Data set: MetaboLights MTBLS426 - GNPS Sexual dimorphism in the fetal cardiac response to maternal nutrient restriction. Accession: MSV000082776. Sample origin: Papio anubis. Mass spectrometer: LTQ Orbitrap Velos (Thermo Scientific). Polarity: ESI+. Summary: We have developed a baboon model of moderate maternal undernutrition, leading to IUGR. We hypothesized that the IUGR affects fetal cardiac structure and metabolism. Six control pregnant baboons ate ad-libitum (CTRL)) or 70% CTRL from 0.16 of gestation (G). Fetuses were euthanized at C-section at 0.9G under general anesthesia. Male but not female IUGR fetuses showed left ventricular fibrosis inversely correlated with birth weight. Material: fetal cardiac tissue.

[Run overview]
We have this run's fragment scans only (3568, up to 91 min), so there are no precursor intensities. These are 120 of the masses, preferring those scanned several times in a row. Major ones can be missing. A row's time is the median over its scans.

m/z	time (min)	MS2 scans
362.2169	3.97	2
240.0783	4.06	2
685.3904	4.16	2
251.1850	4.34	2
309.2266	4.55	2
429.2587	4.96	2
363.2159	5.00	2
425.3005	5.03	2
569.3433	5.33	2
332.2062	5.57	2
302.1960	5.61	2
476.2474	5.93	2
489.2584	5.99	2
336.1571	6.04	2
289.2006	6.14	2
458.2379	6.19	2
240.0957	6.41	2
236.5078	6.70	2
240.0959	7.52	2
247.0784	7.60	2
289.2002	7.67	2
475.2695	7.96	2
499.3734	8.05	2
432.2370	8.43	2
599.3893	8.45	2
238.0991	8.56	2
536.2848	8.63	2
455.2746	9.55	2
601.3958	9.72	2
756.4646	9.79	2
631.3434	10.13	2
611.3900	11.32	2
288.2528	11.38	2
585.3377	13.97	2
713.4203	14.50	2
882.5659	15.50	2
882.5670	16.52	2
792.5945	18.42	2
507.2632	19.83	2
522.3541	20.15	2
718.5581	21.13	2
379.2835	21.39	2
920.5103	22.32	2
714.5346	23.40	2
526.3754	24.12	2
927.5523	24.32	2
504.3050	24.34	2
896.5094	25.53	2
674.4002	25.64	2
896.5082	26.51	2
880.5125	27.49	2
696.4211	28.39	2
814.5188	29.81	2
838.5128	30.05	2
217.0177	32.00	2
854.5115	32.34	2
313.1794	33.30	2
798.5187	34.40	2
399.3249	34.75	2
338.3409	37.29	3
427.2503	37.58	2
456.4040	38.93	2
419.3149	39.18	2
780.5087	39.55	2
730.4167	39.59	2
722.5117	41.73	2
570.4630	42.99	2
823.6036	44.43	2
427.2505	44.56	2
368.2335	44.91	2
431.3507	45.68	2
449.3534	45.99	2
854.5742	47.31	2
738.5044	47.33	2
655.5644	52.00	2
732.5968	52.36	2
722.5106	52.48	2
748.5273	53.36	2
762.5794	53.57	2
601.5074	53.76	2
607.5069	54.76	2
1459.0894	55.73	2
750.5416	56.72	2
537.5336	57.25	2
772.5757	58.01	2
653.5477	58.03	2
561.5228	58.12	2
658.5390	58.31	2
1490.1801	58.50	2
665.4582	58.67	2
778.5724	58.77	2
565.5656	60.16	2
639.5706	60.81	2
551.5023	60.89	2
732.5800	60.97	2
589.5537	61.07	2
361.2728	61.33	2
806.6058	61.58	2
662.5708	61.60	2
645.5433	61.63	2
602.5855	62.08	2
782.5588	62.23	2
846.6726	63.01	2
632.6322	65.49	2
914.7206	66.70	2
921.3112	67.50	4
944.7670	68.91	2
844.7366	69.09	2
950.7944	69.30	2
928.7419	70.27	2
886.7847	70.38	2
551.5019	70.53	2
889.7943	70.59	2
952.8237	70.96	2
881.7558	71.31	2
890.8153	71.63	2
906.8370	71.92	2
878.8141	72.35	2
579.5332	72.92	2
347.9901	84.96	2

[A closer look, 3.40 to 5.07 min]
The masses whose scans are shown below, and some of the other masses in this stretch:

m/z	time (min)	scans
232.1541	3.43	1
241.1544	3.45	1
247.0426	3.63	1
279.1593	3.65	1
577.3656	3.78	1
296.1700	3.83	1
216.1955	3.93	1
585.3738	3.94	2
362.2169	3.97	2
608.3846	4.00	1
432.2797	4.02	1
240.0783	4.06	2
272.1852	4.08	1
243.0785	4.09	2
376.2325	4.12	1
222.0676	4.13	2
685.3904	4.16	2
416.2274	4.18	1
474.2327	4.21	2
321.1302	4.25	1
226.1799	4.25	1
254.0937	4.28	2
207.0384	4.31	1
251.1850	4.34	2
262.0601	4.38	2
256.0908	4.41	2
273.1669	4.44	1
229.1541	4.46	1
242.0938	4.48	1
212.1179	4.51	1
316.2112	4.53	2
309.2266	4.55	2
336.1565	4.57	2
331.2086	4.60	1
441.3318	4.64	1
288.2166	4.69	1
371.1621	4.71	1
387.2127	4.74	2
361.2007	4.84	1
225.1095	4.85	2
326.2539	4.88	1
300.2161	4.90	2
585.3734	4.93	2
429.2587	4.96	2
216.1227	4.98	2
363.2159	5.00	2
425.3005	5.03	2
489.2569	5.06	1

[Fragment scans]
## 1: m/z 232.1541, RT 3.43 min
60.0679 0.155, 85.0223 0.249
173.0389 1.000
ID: Composition C11H22NO4+; not identified further. A better scan would help confirm this. Some main peaks are unassigned, so the spectrum may be mixed.

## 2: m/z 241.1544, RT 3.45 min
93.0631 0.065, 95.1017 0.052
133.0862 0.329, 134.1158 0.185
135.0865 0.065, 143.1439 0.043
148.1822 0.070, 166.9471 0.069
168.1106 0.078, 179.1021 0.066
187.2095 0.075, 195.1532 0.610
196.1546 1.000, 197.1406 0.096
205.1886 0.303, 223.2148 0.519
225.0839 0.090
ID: Ion formula probably C12H21N2O3+. A better scan would help confirm this. Some main peaks are unassigned, so the spectrum may be mixed.

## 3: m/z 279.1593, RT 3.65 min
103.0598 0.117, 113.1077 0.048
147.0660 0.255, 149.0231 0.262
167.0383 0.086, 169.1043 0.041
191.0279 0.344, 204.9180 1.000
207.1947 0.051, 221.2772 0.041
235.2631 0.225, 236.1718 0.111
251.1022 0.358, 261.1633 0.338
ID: Ion formula probably C16H23O4+. A better scan would help confirm this. Some main peaks are unassigned, so the spectrum may be mixed.

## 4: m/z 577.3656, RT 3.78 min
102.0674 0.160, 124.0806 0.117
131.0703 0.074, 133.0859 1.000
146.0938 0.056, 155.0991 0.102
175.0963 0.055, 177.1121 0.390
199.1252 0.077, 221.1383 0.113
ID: Fragments with one fitting formula: 133.0859 C6H13O3+, 131.0703 C6H11O3+.

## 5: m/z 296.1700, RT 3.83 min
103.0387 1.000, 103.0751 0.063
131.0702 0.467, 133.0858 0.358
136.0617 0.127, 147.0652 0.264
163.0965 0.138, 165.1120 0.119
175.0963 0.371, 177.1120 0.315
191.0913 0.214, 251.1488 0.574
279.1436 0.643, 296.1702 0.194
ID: Tentatively 1,4,7,10,13,16-hexaoxacyclooctadecan-2-one, O=C1COCCOCCOCCOCCOCCO1 (C12H22O7, [M+NH4]+).
Annotated peaks:
- 103.0387 = C4H7O3+ (C8H19NO4 lost)
- 103.0751 = C5H11O2+ (C7H15NO5 lost)
- 131.0702 = C6H11O3+ (C6H15NO4 lost)
- 133.0858 = C6H13O3+ (C6H13NO4 lost)
- 147.0652 = C6H11O4+ (C6H15NO3 lost)
- 163.0965 = C7H15O4+ (C5H11NO3 lost)
- 165.1120 = C7H17O4+ (C5H9NO3 lost)
- 175.0963 = C8H15O4+ (C4H11NO3 lost)
- 177.1120 = C8H17O4+ (C4H9NO3 lost)
- 191.0913 = C8H15O5+ (C4H11NO2 lost)
- 251.1488 = C11H23O6+ (CH3NO lost)
- 279.1436 = C12H23O7+ (NH3 lost)
- 296.1702 = precursor
Chance of each structure for C12H22O7 [M+NH4]+:
- 1,4,7,10,13,16-hexaoxacyclooctadecan-2-one, O=C1COCCOCCOCCOCCOCCO1 (0.62)
- not listed (0.38)

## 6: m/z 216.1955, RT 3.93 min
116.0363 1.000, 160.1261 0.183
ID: Ion formula probably C12H26NO2+. Some main peaks are unassigned, so the spectrum may be mixed.

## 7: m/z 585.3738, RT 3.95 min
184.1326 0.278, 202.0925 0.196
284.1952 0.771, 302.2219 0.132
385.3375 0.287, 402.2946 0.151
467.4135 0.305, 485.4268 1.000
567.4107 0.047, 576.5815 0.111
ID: Ion formula probably C30H53N2O9+. A better scan would help confirm this. Some main peaks are unassigned, so the spectrum may be mixed.

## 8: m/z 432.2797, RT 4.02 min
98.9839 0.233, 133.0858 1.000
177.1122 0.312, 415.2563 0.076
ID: [M+NH4]+ of C18H38O10; probably Nonaethylene glycol, OCCOCCOCCOCCOCCOCCOCCOCCOCCO or a near isomer. Class: Organooxygen compounds.
Annotated peaks:
- 133.0858 = C6H13O3+
- 177.1122 = C8H17O4+
Chance of each structure for C18H38O10 [M+NH4]+:
- Nonaethylene glycol, OCCOCCOCCOCCOCCOCCOCCOCCOCCO (0.39)
- not listed (0.61)

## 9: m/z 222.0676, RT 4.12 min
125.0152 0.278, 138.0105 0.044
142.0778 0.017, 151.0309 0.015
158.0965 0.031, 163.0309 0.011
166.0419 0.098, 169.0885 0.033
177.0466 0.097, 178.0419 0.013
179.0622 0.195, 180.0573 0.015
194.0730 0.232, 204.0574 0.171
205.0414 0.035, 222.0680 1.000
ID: Composition C12H13ClNO+; not identified further.
Annotated peaks:
- 125.0152 = C7H6Cl+ (C5H7NO lost)
- 138.0105 = C7H5ClN+ (C5H8O lost)
- 151.0309 = C9H8Cl+ (C3H5NO lost)
- 158.0965 = C11H12N+ (CHClO lost)
- 163.0309 = C10H8Cl+ (C2H5NO lost)
- 166.0419 = C9H9ClN+ (C3H4O lost)
- 169.0885 = C12H11N+•
- 177.0466 = C11H10Cl+ (CH3NO lost)
- 178.0419 = C10H9ClN+ (C2H4O lost)
- 179.0622 = C11H12Cl+ (HNCO lost)
- 180.0573 = C10H11ClN+ (C2H2O lost)
- 194.0730 = C11H13ClN+ (CO lost)
- 204.0574 = C12H11ClN+ (H2O lost)
- 205.0414 = C12H10ClO+ (NH3 lost)
- 222.0680 = precursor

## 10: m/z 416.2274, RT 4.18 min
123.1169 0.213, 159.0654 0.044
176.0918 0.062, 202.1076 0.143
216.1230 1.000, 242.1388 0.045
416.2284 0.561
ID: Likely formula C20H33NO8 ([M+H]+, ion C20H34NO8+).
Annotated peaks:
- 123.1169 = C9H15+
- 159.0654 = C7H11O4+
- 176.0918 = C7H14NO4+
- 202.1076 = C9H16NO4+
- 216.1230 = C10H18NO4+
- 242.1388 = C12H20NO4+ (C8H14O4 lost)
- 416.2284 = precursor
Chance of each structure for C20H33NO8 [M+H]+:
- COC(=O)CCC(=O)OCCN1C(C)(C)CC(OC(=O)CCC(=O)O)CC1(C)C (in silico) (0.13)
- not listed (0.87)

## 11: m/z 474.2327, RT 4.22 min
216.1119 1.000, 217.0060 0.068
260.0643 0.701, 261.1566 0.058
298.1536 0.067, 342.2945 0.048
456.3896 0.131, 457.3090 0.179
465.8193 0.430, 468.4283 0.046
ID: Ion formula probably C22H36NO10+. A better scan would help confirm this. Some main peaks are unassigned, so the spectrum may be mixed.

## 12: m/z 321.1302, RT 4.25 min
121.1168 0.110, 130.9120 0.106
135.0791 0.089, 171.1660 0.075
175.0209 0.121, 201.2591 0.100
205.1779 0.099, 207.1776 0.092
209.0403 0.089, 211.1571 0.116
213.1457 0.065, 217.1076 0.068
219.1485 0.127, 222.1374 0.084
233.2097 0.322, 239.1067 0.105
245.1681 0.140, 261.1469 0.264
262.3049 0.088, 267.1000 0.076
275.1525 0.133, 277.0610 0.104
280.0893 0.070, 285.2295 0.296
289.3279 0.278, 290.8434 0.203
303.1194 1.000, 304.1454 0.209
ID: Ion formula probably C15H22NaO6+. Some main peaks are unassigned, so the spectrum may be mixed.

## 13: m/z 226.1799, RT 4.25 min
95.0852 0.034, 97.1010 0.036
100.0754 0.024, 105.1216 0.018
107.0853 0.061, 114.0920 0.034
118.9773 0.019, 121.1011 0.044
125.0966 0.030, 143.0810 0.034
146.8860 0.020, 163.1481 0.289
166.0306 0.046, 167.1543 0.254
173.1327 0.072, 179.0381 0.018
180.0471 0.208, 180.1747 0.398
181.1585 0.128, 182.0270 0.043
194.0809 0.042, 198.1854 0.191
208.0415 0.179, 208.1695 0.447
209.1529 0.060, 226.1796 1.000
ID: Composition C13H24NO2+; not identified further.
Annotated peaks:
- 95.0852 = C7H11+ (C6H13NO2 lost)
- 97.1010 = C7H13+ (C6H11NO2 lost)
- 100.0754 = C5H10NO+ (C8H14O lost)
- 107.0853 = C8H11+ (C5H13NO2 lost)
- 114.0920 = C6H12NO+ (C7H12O lost)
- 121.1011 = C9H13+ (C4H11NO2 lost)
- 125.0966 = C8H13O+ (C5H11NO lost)
- 163.1481 = C12H19+ (CH5NO2 lost)
- 173.1327 = C13H17+ (2 H2O + NH3 lost)
- 180.1747 = C12H22N+ (CH2O2 lost)
- 181.1585 = C12H21O+ (CH3NO lost)
- 198.1854 = C12H24NO+ (CO lost)
- 208.1695 = C13H22NO+ (H2O lost)
- 209.1529 = C13H21O2+ (NH3 lost)
- 226.1796 = precursor

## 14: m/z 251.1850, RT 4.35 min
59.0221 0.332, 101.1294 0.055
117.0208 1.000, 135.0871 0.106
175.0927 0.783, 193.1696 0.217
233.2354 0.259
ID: Composition C12H27O5+; not identified further. A better scan would help confirm this. Some main peaks are unassigned, so the spectrum may be mixed.

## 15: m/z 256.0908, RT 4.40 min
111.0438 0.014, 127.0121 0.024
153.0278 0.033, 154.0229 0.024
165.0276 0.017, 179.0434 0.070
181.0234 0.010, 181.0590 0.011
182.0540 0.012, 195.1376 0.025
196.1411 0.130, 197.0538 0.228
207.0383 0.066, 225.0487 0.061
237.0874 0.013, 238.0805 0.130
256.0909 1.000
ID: Neutral losses: H2O to 238.0805, CH5N to 225.0487. Fragments with one fitting formula: 111.0438 C6H7O2+.

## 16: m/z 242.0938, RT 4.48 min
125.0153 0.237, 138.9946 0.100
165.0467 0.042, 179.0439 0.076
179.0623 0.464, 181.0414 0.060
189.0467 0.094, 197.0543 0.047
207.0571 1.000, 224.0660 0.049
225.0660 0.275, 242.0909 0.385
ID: Likely formula C12H13ClO2 ([M+NH4]+, ion C12H17ClNO2+).
Annotated peaks:
- 125.0153 = C7H6Cl+ (C5H11NO2 lost)
- 138.9946 = C7H4ClO+ (C5H13NO lost)
- 165.0467 = C10H10Cl+ (C2H7NO2 lost)
- 179.0623 = C11H12Cl+ (CH5NO2 lost)
- 181.0414 = C10H10ClO+ (C2H7NO lost)
- 189.0467 = C12H10Cl+ (2 H2O + NH3 lost)
- 207.0571 = C12H12ClO+ (H2O + NH3 lost)
Chance of each structure for C12H13ClO2 [M+NH4]+:
- 2-(2-chlorophenyl)-2-hydroxycyclohexan-1-one, O=C1CCCCC1(O)c1ccccc1Cl (0.18)
- not listed (0.82)

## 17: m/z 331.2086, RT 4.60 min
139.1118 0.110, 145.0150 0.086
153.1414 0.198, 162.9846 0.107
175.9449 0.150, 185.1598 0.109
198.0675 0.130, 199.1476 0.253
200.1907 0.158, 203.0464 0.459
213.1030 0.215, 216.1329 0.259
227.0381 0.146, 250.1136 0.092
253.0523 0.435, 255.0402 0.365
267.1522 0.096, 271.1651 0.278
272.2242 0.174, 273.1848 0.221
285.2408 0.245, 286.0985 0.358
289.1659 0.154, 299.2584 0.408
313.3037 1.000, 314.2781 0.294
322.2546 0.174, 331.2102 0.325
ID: Ion formula probably C15H32NaO6+. This ion alone may not settle the call. Some main peaks are unassigned, so the spectrum may be mixed.

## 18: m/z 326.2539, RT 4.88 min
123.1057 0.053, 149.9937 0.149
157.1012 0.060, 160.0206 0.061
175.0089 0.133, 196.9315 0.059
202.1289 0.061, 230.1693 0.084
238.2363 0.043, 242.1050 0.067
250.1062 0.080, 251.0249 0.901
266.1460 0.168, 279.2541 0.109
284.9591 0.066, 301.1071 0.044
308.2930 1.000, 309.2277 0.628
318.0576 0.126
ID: Neutral losses: NH3 to 309.2277.

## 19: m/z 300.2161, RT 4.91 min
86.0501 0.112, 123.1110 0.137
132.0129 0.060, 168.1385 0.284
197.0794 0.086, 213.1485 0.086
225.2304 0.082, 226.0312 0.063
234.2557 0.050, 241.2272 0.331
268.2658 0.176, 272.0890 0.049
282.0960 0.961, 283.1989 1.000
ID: Ion formula probably C16H30NO4+. A better scan would help confirm this. Some main peaks are unassigned, so the spectrum may be mixed.

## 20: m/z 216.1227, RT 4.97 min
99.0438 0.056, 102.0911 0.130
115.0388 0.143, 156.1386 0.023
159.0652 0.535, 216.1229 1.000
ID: Composition C10H18NO4+; not identified further.
Annotated peaks:
- 99.0438 = C5H7O2+ (C5H11NO2 lost)
- 102.0911 = C5H12NO+ (C5H6O3 lost)
- 115.0388 = C5H7O3+ (C5H11NO lost)
- 159.0652 = C7H11O4+ (C3H7N lost)
- 216.1229 = precursor

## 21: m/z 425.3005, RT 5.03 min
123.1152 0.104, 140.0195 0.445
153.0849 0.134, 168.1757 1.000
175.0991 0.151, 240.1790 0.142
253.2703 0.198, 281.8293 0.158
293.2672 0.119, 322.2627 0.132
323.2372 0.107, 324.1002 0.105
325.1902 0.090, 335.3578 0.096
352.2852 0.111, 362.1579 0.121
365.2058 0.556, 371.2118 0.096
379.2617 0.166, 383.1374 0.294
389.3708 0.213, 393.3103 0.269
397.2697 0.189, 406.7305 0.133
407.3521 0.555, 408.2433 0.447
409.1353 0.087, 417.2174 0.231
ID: Ion formula probably C23H41N2O5+. A better scan would help confirm this. Some main peaks are unassigned, so the spectrum may be mixed.

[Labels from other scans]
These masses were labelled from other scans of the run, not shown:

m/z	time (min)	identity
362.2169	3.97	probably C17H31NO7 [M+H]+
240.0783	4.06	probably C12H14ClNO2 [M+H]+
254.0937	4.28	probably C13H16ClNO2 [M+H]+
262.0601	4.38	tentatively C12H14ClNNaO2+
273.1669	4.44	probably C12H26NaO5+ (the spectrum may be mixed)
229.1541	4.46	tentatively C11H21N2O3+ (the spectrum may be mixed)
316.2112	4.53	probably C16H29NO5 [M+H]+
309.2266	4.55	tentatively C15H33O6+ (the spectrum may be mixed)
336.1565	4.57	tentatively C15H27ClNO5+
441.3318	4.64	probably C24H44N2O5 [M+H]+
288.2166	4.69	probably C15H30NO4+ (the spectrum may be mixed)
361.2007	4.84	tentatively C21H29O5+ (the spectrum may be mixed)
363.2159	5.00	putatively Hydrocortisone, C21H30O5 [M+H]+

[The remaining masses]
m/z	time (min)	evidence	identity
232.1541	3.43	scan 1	probably C11H22NO4+ (the spectrum may be mixed)
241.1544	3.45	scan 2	tentatively C12H21N2O3+ (the spectrum may be mixed)
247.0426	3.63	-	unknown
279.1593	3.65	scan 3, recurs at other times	tentatively C16H23O4+ (the spectrum may be mixed) (perhaps background, or a peak's tail)
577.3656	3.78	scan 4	unknown
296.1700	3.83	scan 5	tentatively 1,4,7,10,13,16-hexaoxacyclooctadecan-2-one, C12H22O7 [M+NH4]+, usually a lab contaminant
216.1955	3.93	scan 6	tentatively C12H26NO2+ (the spectrum may be mixed)
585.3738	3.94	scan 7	tentatively C30H53N2O9+ (the spectrum may be mixed)
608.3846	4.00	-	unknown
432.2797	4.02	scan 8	likely Nonaethylene glycol or an isomer, C18H38O10 [M+NH4]+, usually a lab contaminant
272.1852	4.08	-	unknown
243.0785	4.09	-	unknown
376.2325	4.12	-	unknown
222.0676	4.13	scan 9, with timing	probably [M+H-H2O]+ of the molecule that gives 240.0783 (C12H14ClNO2)
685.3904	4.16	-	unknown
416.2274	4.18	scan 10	probably C20H33NO8 [M+H]+
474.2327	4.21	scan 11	tentatively C22H36NO10+ (the spectrum may be mixed)
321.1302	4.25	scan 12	tentatively C15H22NaO6+ (the spectrum may be mixed)
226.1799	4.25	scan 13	C13H24NO2+
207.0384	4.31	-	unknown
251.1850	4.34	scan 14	probably C12H27O5+ (the spectrum may be mixed)
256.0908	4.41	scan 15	unknown
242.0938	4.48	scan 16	probably C12H13ClO2 [M+NH4]+
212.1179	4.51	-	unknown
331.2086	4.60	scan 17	tentatively C15H32NaO6+ (the spectrum may be mixed)
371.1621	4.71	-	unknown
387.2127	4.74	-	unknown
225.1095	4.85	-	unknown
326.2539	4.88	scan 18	unknown
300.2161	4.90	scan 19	tentatively C16H30NO4+ (the spectrum may be mixed)
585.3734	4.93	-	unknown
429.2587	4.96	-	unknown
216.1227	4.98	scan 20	C10H18NO4+
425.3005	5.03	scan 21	tentatively C23H41N2O5+ (the spectrum may be mixed)
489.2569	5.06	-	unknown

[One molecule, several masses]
- At 4.06 min, 2 masses probably come from one molecule, C12H14ClNO2: 240.0783 [M+H]+ and 222.0676 [M+H-H2O]+.